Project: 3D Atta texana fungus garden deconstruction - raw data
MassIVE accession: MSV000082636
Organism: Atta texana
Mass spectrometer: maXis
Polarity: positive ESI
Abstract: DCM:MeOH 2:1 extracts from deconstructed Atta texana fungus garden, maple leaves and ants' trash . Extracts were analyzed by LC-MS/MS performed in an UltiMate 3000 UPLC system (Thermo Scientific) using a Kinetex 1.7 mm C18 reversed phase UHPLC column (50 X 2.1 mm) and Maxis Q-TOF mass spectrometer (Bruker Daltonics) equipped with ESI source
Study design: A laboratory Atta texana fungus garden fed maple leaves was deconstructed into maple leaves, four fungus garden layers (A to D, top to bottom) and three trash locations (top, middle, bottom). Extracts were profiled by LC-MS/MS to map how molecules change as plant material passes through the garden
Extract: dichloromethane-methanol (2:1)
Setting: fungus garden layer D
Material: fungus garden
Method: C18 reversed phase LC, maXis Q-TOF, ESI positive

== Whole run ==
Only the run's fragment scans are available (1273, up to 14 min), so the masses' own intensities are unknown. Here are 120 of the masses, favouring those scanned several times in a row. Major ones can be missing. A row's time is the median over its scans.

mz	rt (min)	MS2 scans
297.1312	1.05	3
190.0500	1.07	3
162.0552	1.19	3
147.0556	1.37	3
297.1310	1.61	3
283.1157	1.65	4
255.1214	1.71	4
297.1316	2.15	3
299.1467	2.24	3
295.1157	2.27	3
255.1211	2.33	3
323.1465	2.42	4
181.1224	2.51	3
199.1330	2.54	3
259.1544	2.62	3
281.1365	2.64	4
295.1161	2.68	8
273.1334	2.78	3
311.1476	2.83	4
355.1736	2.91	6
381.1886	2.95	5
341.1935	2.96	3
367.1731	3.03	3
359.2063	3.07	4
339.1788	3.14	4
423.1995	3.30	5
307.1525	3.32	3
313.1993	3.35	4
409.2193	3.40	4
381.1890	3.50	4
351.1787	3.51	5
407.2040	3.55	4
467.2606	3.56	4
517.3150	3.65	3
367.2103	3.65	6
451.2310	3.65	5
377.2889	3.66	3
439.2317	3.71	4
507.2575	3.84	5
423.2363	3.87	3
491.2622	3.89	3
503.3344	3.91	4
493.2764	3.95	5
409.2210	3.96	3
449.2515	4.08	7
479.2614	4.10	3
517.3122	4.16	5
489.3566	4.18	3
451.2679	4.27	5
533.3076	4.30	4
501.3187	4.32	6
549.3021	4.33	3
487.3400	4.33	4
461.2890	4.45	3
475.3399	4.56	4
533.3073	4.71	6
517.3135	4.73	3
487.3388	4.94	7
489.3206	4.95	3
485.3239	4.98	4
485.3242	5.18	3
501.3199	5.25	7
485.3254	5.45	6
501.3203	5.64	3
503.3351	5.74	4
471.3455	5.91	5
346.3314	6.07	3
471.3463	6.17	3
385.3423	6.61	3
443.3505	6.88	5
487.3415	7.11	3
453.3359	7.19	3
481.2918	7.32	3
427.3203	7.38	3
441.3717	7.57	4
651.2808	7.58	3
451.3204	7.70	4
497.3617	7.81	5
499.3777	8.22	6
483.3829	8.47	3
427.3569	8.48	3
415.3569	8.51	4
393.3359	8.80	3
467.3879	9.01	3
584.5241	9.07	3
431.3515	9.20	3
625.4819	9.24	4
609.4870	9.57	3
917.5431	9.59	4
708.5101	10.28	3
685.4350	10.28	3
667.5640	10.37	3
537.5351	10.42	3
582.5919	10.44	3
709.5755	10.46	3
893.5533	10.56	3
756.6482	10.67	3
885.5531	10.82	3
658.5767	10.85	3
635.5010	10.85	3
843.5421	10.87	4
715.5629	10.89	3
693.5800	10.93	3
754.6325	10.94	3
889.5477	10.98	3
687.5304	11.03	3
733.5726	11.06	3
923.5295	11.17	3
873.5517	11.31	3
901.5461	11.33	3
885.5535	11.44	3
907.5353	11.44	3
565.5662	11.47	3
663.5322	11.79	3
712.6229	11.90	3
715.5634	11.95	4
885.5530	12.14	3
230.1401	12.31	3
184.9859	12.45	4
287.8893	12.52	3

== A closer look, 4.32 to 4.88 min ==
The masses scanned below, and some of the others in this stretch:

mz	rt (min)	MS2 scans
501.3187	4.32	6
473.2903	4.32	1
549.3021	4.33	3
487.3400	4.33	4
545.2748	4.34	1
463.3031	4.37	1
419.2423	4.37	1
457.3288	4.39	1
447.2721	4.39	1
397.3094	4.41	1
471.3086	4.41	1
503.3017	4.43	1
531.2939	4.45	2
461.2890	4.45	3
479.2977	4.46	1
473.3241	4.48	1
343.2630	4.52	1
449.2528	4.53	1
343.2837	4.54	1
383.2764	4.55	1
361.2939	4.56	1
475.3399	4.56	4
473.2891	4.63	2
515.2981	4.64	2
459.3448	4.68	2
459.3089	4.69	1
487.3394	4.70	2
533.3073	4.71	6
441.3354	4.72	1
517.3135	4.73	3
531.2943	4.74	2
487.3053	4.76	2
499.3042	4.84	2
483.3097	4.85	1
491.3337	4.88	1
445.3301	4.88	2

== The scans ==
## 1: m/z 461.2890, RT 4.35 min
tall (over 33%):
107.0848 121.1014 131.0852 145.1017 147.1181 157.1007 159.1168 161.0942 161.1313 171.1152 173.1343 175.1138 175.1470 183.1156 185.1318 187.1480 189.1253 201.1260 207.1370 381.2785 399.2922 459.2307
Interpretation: Tentative composition C27H41O6+. Estimated probability 0.85.

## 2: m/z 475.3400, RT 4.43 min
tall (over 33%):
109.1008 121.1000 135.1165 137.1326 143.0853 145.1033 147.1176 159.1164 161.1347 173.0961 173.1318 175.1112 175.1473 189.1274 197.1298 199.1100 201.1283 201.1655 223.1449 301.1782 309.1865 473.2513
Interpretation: Ion formula C29H47O5+; adduct and structure open. Estimated probability 0.93.

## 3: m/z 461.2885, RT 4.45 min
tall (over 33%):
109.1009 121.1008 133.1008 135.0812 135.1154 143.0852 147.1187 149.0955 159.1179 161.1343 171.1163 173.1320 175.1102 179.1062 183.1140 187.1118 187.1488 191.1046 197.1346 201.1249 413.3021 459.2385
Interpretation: Tentative composition C27H41O6+. Estimated probability 0.80.

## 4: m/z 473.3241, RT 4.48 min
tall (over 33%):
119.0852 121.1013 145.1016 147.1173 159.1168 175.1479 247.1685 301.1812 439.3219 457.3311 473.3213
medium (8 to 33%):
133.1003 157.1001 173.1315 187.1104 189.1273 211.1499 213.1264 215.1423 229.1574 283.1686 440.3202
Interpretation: Tentative composition C29H45O5+. This scan alone may not settle the call. Estimated probability 0.80.

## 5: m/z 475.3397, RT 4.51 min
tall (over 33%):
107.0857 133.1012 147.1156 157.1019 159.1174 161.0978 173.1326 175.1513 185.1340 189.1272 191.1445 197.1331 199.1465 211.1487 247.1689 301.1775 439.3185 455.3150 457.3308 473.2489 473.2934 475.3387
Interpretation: Tentative composition C29H47O5+. Estimated probability 0.81.

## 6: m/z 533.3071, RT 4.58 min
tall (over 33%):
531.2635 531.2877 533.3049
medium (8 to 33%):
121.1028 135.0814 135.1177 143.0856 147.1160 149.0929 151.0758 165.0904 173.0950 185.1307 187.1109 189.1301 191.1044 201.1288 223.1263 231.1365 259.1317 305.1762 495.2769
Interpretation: Tentative composition C28H46NaO8+. This scan alone may not settle the call.

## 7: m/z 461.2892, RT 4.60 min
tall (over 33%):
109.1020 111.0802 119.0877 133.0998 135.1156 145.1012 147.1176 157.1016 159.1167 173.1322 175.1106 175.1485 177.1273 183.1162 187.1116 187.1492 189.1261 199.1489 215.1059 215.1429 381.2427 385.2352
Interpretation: Assigned ions: 187.1116 C13H15O+, 183.1162 C14H15+, 173.1322 C13H17+, 159.1167 C12H15+, 157.1016 C12H13+, 109.1020 C8H13+. Tentative composition C27H41O6+. Estimated probability 0.71.

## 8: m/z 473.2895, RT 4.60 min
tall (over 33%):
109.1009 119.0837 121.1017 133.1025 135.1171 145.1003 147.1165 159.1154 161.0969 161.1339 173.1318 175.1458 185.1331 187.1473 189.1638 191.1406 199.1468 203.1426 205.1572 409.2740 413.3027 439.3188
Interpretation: Tentative composition C28H41O6+. This scan alone may not settle the call. Estimated probability 0.83.

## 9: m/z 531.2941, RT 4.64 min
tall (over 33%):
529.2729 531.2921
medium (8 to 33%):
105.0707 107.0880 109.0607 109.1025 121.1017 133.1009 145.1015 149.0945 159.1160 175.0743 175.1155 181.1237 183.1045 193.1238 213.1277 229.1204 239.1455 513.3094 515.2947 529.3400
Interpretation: Tentative composition C30H43O8+.

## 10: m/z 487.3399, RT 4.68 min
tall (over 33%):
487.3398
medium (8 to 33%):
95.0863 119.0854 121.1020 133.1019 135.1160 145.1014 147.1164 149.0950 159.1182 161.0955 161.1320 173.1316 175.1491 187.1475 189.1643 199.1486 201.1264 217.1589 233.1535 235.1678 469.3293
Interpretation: Peaks explained: 235.1678 C15H23O2+, 217.1589 C15H21O+, 189.1643 C14H21+, 173.1316 C13H17+. Ion C30H47O5+, likely [M+H]+ of C30H46O5; structure open. Estimated probability 0.83.

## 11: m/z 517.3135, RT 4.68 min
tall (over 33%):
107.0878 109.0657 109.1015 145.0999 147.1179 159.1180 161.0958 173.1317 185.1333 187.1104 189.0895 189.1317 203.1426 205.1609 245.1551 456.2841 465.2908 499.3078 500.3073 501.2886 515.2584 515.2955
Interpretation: Tentative composition C30H45O7+. This scan alone may not settle the call.

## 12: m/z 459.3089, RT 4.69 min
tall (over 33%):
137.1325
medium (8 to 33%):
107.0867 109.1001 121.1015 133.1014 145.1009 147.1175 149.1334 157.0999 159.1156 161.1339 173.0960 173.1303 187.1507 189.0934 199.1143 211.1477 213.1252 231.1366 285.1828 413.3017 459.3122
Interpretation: Tentative composition C28H43O5+. This ion alone may not settle the call. Estimated probability 0.70.

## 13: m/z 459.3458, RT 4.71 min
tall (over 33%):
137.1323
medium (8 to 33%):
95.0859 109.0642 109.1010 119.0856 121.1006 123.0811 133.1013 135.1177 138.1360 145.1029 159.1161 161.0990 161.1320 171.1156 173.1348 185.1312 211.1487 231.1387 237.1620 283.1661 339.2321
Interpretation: Peaks explained: 137.1323 C10H17+, 95.0859 C7H11+. Ion formula C29H47O4+; adduct and structure open. Estimated probability 0.99.

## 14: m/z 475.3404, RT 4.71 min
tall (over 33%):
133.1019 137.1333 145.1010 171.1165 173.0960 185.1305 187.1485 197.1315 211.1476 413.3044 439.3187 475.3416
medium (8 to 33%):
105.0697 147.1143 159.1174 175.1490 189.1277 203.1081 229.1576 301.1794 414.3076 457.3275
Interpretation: Peaks explained: 439.3187 C29H43O3+, 413.3044 C27H41O3+, 197.1315 C15H17+, 187.1485 C14H19+, 171.1165 C13H15+, 137.1333 C10H17+. Tentative composition C29H47O5+. Estimated probability 0.56.

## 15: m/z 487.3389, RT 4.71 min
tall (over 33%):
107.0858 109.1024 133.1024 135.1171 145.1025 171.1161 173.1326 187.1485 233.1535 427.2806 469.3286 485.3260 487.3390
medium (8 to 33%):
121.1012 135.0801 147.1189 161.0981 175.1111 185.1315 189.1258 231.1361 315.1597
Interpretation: Ion C30H47O5+, likely [M+H]+ of C30H46O5; structure open. This scan alone may not settle the call. Estimated probability 0.77.

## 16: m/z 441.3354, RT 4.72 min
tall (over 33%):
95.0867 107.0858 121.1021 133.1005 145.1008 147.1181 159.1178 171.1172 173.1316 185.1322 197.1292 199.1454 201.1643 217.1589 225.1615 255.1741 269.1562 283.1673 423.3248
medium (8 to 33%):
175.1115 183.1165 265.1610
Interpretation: Ion formula C29H45O3+; adduct and structure open.

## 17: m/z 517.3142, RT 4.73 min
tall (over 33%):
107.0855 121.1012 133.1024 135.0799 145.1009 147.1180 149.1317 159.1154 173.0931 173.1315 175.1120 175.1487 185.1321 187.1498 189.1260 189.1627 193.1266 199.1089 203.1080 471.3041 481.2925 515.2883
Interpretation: Tentative composition C30H45O7+.

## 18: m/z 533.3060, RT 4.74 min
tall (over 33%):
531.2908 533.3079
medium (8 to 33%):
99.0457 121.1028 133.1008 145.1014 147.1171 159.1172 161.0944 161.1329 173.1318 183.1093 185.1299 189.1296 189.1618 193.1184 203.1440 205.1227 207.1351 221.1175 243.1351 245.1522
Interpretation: Tentative composition C28H46NaO8+. This scan alone may not settle the call. Estimated probability 0.76.

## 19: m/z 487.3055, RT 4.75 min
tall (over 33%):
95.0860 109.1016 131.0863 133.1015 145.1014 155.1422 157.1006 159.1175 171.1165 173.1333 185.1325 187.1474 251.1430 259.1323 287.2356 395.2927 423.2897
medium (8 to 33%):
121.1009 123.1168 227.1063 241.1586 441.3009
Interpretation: Ion formula C29H43O6+; adduct and structure open. Estimated probability 0.97.

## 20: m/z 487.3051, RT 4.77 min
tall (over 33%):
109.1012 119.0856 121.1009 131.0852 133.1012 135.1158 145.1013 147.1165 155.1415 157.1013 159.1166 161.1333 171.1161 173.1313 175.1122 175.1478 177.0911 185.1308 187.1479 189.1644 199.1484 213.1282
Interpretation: Ion formula C29H43O6+; adduct and structure open. This scan alone may not settle the call. Estimated probability 0.94.

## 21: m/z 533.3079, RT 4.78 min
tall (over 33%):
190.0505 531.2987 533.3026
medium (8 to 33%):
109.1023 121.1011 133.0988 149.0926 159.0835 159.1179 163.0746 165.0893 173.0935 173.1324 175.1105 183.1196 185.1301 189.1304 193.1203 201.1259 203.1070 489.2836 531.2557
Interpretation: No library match. No confident formula. Low-mass fragments fit 173.1324 C13H17+.

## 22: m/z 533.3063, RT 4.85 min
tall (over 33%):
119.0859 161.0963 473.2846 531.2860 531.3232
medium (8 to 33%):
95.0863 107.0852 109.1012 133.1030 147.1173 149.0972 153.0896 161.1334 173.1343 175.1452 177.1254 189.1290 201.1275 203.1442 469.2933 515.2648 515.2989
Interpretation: Tentative composition C28H46NaO8+. This scan alone may not settle the call. Estimated probability 0.80.

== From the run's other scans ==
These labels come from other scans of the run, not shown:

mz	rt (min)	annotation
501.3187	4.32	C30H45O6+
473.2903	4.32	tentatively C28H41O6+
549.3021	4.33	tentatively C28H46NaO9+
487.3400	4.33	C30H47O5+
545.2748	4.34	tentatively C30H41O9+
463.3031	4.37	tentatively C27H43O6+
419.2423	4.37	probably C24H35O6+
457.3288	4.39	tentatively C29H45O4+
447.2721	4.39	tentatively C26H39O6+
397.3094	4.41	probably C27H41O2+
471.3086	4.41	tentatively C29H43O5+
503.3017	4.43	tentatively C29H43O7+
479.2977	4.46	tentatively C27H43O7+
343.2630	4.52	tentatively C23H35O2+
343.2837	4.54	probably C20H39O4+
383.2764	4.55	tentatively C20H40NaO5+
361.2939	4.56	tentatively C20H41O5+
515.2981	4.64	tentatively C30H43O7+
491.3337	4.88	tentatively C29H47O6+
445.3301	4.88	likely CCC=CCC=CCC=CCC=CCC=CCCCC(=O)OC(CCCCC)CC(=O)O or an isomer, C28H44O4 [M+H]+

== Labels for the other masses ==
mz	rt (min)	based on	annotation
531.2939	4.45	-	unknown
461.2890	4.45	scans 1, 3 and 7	tentatively C27H41O6+
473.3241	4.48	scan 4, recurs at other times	tentatively C29H45O5+ (perhaps background, or a peak's tail)
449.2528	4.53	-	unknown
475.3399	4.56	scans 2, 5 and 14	C29H47O5+
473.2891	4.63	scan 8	tentatively C28H41O6+
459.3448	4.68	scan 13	C29H47O4+
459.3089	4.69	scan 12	tentatively C28H43O5+
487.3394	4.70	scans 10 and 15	probably C30H46O5 [M+H]+
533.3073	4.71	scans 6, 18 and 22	tentatively C28H46NaO8+
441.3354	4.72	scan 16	probably C29H45O3+
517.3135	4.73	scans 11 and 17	tentatively C30H45O7+
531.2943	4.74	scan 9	tentatively C30H43O8+
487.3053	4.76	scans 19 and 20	C29H43O6+
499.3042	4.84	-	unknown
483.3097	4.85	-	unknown